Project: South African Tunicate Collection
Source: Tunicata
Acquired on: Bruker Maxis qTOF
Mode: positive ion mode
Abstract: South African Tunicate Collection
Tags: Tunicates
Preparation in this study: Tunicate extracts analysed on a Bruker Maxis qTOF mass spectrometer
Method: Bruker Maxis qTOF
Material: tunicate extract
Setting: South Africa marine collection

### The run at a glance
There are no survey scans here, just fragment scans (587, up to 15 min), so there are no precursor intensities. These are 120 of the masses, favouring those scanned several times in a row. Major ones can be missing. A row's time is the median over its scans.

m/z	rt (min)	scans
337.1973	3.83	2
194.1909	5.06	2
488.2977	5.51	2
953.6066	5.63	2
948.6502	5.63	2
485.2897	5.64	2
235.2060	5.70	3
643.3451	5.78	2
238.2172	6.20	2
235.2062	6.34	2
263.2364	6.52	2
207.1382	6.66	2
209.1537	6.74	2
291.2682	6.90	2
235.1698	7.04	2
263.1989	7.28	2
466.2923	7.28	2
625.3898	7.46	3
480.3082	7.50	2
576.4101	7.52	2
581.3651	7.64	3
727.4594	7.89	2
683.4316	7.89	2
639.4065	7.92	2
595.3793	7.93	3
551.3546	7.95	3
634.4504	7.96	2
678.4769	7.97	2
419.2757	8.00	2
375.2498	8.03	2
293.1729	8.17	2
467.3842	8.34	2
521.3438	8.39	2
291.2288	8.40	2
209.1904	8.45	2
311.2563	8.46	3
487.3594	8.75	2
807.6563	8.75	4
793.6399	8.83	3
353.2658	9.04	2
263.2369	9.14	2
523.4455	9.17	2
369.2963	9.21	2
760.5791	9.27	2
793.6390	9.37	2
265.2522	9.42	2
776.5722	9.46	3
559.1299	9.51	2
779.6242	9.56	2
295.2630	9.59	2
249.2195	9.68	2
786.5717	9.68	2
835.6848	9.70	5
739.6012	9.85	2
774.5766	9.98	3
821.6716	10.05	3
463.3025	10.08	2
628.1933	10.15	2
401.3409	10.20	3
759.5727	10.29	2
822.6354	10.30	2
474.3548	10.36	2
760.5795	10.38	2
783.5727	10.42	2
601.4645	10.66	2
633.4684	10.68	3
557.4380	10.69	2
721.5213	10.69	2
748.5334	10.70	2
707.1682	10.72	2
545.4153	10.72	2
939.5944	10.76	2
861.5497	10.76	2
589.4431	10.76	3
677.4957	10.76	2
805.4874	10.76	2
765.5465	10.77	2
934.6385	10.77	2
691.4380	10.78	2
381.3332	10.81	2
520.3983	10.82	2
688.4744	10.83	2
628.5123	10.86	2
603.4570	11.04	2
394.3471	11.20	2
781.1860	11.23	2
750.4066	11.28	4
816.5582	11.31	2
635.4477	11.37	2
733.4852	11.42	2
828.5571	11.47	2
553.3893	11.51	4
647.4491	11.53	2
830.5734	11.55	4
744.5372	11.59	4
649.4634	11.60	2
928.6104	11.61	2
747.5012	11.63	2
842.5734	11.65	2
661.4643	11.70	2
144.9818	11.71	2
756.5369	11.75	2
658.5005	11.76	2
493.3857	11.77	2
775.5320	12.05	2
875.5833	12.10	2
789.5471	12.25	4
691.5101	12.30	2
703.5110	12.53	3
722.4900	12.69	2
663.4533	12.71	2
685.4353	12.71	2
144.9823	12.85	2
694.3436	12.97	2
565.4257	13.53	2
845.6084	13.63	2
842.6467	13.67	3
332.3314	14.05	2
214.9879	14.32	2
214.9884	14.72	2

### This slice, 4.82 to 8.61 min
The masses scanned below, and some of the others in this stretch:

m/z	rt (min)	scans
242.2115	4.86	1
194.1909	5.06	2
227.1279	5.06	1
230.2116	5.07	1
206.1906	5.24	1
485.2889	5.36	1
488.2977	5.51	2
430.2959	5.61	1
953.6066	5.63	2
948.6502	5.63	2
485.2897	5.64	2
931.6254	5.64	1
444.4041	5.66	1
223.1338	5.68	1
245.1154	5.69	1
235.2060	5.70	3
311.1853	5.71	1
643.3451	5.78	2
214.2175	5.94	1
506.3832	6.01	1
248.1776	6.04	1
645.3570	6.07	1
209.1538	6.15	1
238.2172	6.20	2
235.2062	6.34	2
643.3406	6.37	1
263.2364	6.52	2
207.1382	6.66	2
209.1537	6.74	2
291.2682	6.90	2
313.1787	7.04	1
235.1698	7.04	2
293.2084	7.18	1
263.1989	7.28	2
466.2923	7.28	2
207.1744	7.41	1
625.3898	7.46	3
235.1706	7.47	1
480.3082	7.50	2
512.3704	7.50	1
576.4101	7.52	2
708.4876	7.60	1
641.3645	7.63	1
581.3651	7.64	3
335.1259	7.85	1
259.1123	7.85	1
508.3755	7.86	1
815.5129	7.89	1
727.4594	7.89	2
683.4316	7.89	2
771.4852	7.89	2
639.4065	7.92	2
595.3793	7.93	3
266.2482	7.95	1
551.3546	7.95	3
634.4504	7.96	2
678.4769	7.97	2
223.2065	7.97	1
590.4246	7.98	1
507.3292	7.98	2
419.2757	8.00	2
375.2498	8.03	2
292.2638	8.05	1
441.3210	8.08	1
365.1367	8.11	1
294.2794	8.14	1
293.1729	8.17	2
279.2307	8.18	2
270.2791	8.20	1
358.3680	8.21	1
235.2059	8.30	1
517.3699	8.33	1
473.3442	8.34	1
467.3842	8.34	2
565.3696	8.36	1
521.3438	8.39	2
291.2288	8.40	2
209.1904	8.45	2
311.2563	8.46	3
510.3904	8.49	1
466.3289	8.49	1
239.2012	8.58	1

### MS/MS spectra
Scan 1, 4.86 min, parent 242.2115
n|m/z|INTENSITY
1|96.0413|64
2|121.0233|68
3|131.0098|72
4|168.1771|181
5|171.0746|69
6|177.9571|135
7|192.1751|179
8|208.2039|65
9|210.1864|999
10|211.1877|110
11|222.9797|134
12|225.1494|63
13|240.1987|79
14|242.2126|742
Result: Ion C14H28NO2+, likely [M+H]+ of C14H27NO2; structure open. Estimated probability 0.85.
Peak formulas, by exact mass:
m/z 192.1751 C13H22N+
m/z 210.1864 C13H24NO+ loss of CH4O
m/z 242.2126 C14H28NO2+ precursor

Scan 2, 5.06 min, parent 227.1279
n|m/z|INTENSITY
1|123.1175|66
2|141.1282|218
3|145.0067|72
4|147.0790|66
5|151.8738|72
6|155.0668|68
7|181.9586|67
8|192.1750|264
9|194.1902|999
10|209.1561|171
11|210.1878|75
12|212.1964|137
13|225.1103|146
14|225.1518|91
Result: Mass differences fit C3H2O3 to 141.1282. Small ions: 123.1175 C9H15+.

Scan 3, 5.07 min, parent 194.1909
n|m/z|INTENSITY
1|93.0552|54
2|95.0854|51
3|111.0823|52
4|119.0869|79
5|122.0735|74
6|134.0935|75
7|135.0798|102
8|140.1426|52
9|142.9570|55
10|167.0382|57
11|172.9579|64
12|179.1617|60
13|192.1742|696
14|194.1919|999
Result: Ion formula C13H24N+; adduct and structure open. Possibly formed in the source.

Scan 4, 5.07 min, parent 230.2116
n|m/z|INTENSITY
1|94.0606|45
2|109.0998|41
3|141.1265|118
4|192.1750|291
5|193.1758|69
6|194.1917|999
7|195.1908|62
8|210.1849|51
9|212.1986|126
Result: Ion C13H28NO2+, likely [M+H]+ of C13H27NO2; structure open. Estimated probability 0.82.
Peak formulas, by exact mass:
m/z 141.1265 C9H17O+ loss of C4H11NO
m/z 194.1917 C13H24N+ loss of 2 H2O

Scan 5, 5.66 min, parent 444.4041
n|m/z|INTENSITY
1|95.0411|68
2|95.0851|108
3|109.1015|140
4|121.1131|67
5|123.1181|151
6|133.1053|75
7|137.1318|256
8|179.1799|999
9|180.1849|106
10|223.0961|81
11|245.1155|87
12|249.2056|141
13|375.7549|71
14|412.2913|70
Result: Tentative composition C26H54NO4+. Estimated probability 0.60.
Peak formulas, by exact mass:
m/z 95.0851 C7H11+
m/z 109.1015 C8H13+
m/z 123.1181 C9H15+
m/z 137.1318 C10H17+
m/z 179.1799 C13H23+
m/z 249.2056 C13H29O4+

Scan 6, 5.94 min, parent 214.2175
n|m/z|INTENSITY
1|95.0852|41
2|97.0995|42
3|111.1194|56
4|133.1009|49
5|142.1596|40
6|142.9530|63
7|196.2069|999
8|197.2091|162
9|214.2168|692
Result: Ion C13H28NO+, likely [M+H]+ of C13H27NO; structure open. Estimated probability 0.73.
Peak formulas, by exact mass:
m/z 95.0852 C7H11+
m/z 142.1596 C9H20N+ loss of C4H8O
m/z 196.2069 C13H26N+ loss of H2O
m/z 214.2168 C13H28NO+ precursor

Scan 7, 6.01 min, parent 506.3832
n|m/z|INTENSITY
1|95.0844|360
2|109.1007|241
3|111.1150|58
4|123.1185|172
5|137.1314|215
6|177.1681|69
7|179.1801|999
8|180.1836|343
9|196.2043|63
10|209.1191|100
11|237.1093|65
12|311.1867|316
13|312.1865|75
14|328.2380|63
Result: Tentative composition C30H52NO5+. Estimated probability 0.54.
Peak formulas, by exact mass:
m/z 95.0844 C7H11+
m/z 109.1007 C8H13+
m/z 137.1314 C10H17+
m/z 179.1801 C13H23+
m/z 209.1191 C12H17O3+
m/z 311.1867 C17H27O5+

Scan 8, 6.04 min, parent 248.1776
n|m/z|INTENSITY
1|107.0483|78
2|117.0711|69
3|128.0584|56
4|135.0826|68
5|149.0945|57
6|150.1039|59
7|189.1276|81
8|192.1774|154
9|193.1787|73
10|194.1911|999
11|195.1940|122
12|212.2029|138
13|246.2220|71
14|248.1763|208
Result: Small ions: 117.0711 C9H9+. Formula candidates: C13H27ClNO+, score 0.15.

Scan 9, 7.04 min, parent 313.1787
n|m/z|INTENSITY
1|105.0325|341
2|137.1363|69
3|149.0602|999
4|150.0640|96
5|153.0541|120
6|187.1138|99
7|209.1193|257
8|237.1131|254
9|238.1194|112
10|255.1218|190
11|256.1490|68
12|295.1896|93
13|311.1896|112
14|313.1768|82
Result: Ion C20H25O3+, likely [M+H]+ of C20H24O3; structure open. Estimated probability 0.83.
Peak formulas, by exact mass:
m/z 105.0325 C7H5O+
m/z 149.0602 C9H9O2+
m/z 153.0541 C8H9O3+
m/z 209.1193 C12H17O3+
m/z 313.1768 C20H25O3+ precursor

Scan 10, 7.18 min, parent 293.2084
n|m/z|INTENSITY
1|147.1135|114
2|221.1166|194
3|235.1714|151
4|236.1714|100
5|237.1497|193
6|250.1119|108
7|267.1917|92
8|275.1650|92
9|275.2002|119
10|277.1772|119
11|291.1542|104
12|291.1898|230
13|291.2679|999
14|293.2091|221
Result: Mass differences fit H2O to 275.2002.

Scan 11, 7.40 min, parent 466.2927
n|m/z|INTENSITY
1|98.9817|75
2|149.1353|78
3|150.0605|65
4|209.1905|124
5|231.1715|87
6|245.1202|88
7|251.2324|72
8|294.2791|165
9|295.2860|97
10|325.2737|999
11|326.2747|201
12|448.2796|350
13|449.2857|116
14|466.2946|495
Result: LPE 17:1, C22H44NO7P, [M+H]+; lysophosphatidylethanolamine by its class-specific fragments.
Peak formulas, by exact mass:
m/z 209.1905 C14H25O+
m/z 294.2791 C19H36NO+
m/z 325.2737 C20H37O3+
m/z 448.2796 C22H43NO6P+ loss of H2O
m/z 466.2946 C22H45NO7P+ precursor

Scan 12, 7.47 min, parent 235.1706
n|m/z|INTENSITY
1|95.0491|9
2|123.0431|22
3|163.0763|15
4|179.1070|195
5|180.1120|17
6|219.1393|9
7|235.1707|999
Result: Ion formula C15H23O2+; adduct and structure open. Possibly formed in the source. Estimated probability 1.00.
Peak formulas, by exact mass:
m/z 95.0491 C6H7O+
m/z 123.0431 C7H7O2+
m/z 163.0763 C10H11O2+ loss of C5H12
m/z 179.1070 C11H15O2+ loss of C4H8
m/z 219.1393 C14H19O2+ loss of CH4
m/z 235.1707 C15H23O2+ precursor

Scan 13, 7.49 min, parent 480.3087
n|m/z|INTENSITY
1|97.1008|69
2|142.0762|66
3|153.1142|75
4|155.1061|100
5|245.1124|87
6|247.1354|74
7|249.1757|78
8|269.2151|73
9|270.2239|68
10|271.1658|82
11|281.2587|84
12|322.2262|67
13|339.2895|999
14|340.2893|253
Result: [M+H]+ of LPE 18:1, C23H46NO7P (rule-based lipid annotation).
Peak formulas, by exact mass:
m/z 97.1008 C7H13+
m/z 155.1061 C9H15O2+
m/z 271.1658 C11H28O5P+
m/z 339.2895 C21H39O3+

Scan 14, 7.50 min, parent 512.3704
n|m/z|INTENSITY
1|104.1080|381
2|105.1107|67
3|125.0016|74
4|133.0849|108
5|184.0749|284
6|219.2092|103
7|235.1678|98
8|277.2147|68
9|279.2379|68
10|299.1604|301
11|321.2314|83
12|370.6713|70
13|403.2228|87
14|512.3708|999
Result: Ion C25H55NO7P+, likely [M+H]+ of C25H54NO7P; structure open.

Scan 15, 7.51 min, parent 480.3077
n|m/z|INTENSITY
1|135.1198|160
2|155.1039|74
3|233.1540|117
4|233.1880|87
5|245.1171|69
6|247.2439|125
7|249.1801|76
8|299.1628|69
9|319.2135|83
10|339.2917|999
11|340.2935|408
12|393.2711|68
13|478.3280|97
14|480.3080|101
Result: LPE 18:1, C23H46NO7P, [M+H]+; lysophosphatidylethanolamine by its class-specific fragments.
Peak formulas, by exact mass:
m/z 233.1540 C15H21O2+
m/z 247.2439 C18H31+
m/z 299.1628 C12H28O6P+
m/z 339.2917 C21H39O3+
m/z 480.3080 C23H47NO7P+ precursor

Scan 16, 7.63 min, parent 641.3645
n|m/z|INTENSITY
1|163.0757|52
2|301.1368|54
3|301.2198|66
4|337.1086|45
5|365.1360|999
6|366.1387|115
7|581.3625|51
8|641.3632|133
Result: Ion C32H58KO10+, likely [M+K]+ of C32H58O10; structure open. Another ion of the same compound would help confirm this. Estimated probability 0.78.
Peak formulas, by exact mass:
m/z 163.0757 C10H11O2+
m/z 301.1368 C20H22K+
m/z 365.1360 C17H26KO6+
m/z 641.3632 C32H58KO10+ precursor

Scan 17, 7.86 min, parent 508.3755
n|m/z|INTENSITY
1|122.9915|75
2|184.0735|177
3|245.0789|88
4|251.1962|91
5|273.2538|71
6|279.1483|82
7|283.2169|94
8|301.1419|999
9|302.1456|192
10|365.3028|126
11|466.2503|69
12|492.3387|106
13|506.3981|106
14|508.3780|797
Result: Tentative composition C26H55NO6P+. Some main peaks are unassigned, so the spectrum may be mixed.

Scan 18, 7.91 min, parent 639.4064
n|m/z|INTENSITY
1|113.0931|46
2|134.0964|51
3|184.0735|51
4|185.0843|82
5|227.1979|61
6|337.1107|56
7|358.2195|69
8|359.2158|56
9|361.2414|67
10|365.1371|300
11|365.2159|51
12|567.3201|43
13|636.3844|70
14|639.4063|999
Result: Tentative composition C33H60NaO10+. Another ion of the same compound would help confirm this.

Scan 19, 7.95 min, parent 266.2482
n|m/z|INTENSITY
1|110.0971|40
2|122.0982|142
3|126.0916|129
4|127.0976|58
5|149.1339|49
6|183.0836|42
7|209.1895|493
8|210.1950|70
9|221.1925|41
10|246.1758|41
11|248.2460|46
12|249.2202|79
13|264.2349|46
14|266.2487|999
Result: Tentative composition C17H32NO+. Estimated probability 0.87.
Peak formulas, by exact mass:
m/z 110.0971 C7H12N+
m/z 126.0916 C7H12NO+
m/z 149.1339 C11H17+
m/z 209.1895 C14H25O+ loss of C3H7N
m/z 249.2202 C17H29O+ loss of NH3
m/z 266.2487 C17H32NO+ precursor

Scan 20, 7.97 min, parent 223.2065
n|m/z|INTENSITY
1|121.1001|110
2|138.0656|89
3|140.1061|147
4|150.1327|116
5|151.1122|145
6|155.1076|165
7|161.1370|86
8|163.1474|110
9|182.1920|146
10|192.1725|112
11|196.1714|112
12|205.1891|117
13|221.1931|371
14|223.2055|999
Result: Tentative composition C15H27O+.

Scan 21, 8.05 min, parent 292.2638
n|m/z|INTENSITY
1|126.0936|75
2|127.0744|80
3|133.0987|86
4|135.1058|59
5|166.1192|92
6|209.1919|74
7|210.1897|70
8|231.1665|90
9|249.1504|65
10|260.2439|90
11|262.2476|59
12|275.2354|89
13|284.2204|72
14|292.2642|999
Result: Tentative composition C19H34NO+.

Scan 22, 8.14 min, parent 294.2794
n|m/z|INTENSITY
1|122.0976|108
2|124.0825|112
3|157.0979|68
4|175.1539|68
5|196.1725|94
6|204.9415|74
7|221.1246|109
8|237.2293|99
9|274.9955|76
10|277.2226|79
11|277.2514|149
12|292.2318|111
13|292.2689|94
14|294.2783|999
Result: Tentative composition C19H36NO+.

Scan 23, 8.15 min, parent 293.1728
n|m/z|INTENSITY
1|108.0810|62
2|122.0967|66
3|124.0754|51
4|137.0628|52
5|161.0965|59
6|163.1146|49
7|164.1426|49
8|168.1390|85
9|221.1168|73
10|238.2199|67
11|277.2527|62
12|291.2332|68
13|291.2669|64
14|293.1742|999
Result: Tentative composition C17H25O4+. This scan alone may not settle the call.

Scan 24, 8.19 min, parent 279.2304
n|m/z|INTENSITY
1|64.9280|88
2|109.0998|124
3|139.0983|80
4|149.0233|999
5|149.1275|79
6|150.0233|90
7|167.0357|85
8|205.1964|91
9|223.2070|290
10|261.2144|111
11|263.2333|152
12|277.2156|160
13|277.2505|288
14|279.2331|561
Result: Tentative composition C18H31O2+. This scan alone may not settle the call. Some main peaks are unassigned, so the spectrum may be mixed.

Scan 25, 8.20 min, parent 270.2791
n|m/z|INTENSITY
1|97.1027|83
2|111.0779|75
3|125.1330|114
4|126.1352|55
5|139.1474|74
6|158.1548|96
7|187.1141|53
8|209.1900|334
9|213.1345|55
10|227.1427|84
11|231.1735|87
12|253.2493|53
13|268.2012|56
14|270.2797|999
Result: Tentative composition C17H36NO+.

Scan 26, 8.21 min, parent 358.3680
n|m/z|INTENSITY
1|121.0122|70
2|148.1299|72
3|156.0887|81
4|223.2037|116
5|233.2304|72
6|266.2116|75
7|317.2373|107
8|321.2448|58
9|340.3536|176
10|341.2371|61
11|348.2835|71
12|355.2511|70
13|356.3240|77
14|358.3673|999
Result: Ion formula C22H48NO2+; adduct and structure open. This scan alone may not settle the call.

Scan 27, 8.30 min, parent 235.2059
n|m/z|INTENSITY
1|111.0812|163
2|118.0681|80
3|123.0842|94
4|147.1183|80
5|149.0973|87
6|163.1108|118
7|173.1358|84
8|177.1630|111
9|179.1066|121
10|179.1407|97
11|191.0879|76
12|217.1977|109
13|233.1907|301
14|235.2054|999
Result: Ion formula C16H27O+; adduct and structure open.

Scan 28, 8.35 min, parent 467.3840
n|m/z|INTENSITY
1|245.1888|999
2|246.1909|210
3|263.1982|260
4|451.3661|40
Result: Tentative composition C30H52NaO2+. Estimated probability 0.85.
Peak formulas, by exact mass:
m/z 263.1982 C15H28NaO2+

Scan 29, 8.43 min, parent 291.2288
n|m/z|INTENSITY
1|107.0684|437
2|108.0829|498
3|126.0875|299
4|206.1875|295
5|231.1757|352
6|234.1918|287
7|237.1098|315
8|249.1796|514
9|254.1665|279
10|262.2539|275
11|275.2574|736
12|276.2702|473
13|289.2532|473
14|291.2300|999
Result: Not annotated.

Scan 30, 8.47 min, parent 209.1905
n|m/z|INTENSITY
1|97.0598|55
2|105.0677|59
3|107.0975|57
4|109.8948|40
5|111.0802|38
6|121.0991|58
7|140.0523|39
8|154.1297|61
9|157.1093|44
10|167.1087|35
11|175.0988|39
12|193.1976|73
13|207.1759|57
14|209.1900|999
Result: Tentative composition C14H25O+. This scan alone may not settle the call.

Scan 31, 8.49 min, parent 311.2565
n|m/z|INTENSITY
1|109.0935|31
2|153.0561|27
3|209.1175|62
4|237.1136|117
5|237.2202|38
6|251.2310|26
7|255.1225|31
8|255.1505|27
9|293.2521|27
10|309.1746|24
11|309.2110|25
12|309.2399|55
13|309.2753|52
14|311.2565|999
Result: Tentative composition C19H35O3+. The call may need more than this one scan.

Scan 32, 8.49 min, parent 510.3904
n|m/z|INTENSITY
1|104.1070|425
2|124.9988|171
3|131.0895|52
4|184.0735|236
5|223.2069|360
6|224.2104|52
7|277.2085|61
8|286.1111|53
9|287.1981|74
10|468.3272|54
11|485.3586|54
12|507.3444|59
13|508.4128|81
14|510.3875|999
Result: Small ions: 104.1070 C5H14NO+. Often a marker: 104.1070 (choline); isomers are possible. Formula candidates: C26H57NO6P+, score 0.30.

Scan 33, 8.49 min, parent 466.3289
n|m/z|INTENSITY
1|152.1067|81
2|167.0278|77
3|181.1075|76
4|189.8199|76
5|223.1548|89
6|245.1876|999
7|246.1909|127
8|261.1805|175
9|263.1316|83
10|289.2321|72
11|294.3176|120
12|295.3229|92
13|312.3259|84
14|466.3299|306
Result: Tentative composition C23H49NO6P+. This scan alone may not settle the call.

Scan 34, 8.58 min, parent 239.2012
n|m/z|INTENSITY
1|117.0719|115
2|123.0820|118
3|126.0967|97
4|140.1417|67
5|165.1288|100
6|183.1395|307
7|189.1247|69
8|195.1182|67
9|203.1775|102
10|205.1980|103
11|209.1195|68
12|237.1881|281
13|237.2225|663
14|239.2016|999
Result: Ion C15H27O2+, likely [M+H]+ of C15H26O2; structure open.

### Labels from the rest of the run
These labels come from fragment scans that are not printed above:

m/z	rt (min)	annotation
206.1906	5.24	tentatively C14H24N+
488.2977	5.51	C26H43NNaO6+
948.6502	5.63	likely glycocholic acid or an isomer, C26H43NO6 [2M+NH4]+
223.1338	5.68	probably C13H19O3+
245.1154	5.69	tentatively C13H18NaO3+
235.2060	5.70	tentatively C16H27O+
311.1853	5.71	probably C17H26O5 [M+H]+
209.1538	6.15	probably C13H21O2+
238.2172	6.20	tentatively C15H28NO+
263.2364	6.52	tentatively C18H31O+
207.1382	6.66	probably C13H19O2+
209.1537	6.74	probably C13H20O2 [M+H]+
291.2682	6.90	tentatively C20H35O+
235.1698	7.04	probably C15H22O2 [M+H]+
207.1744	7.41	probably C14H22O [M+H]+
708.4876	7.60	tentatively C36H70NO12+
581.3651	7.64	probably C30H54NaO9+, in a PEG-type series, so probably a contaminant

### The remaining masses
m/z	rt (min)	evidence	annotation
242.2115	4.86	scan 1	probably C14H27NO2 [M+H]+
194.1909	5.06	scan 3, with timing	probably [M+H-2H2O]+ of the molecule that gives 230.2116 (C13H27NO2)
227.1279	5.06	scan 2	not assigned
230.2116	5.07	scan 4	probably C13H27NO2 [M+H]+
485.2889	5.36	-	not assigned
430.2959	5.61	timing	probably [M+H-2H2O]+ of the molecule that gives 948.6502 (likely glycocholic acid or an isomer)
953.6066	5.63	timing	probably [2M+Na]+ of the molecule that gives 948.6502 (likely glycocholic acid or an isomer)
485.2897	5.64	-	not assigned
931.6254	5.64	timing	probably [2M+H]+ of the molecule that gives 948.6502 (likely glycocholic acid or an isomer)
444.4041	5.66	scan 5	tentatively C26H54NO4+
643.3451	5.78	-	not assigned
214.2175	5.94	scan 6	probably C13H27NO [M+H]+
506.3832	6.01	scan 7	tentatively C30H52NO5+
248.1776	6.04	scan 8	not assigned
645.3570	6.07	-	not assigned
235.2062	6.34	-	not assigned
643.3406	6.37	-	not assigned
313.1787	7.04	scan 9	probably C20H24O3 [M+H]+
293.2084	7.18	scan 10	not assigned
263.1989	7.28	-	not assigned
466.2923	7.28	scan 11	LPE 17:1, C22H44NO7P [M+H]+
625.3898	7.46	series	likely an ethoxylated polymer, one of a series 44.026 Da apart in neutral mass
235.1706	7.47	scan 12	C15H23O2+
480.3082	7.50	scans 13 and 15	LPE 18:1, C23H46NO7P [M+H]+
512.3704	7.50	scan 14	probably C25H54NO7P [M+H]+
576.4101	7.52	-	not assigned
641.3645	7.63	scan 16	probably C32H58O10 [M+K]+
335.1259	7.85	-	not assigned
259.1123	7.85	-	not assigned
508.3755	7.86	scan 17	tentatively C26H55NO6P+ (the spectrum may be mixed)
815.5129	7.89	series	likely an ethoxylated polymer, one of a series 44.026 Da apart in neutral mass
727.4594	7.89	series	likely an ethoxylated polymer, one of a series 44.026 Da apart in neutral mass
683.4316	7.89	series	likely an ethoxylated polymer, one of a series 44.026 Da apart in neutral mass
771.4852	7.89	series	likely an ethoxylated polymer, one of a series 44.026 Da apart in neutral mass
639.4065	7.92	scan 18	tentatively C33H60NaO10+, in a PEG-type series, so probably a contaminant
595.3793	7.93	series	likely an ethoxylated polymer, one of a series 44.026 Da apart in neutral mass
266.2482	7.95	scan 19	tentatively C17H32NO+
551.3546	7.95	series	likely an ethoxylated polymer, one of a series 44.026 Da apart in neutral mass
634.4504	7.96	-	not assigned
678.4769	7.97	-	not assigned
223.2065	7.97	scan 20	tentatively C15H27O+
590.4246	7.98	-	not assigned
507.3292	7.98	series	likely an ethoxylated polymer, one of a series 44.026 Da apart in neutral mass
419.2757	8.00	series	likely an ethoxylated polymer, one of a series 44.026 Da apart in neutral mass
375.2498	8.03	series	likely an ethoxylated polymer, one of a series 44.026 Da apart in neutral mass
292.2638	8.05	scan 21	tentatively C19H34NO+
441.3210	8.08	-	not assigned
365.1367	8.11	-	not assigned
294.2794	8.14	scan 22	tentatively C19H36NO+
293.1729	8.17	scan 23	tentatively C17H25O4+
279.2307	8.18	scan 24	tentatively C18H31O2+ (the spectrum may be mixed)
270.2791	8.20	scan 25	tentatively C17H36NO+
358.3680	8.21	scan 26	probably C22H48NO2+
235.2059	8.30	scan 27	probably C16H27O+
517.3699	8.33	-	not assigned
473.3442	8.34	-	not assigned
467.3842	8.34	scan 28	tentatively C30H52NaO2+
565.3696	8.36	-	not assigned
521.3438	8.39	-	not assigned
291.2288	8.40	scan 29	not assigned
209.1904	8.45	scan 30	tentatively C14H25O+
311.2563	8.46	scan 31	tentatively C19H35O3+
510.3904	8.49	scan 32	not assigned
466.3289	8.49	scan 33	tentatively C23H49NO6P+
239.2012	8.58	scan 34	probably C15H26O2 [M+H]+

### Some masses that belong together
- At 5.07 min, 2 masses probably come from one molecule, C13H27NO2: 230.2116 [M+H]+ and 194.1909 [M+H-2H2O]+.
- At 5.63 min, 4 masses probably come from one molecule, likely glycocholic acid or an isomer (C26H43NO6): 948.6502 [2M+NH4]+, 430.2959 [M+H-2H2O]+, 931.6254 [2M+H]+ and 953.6066 [2M+Na]+.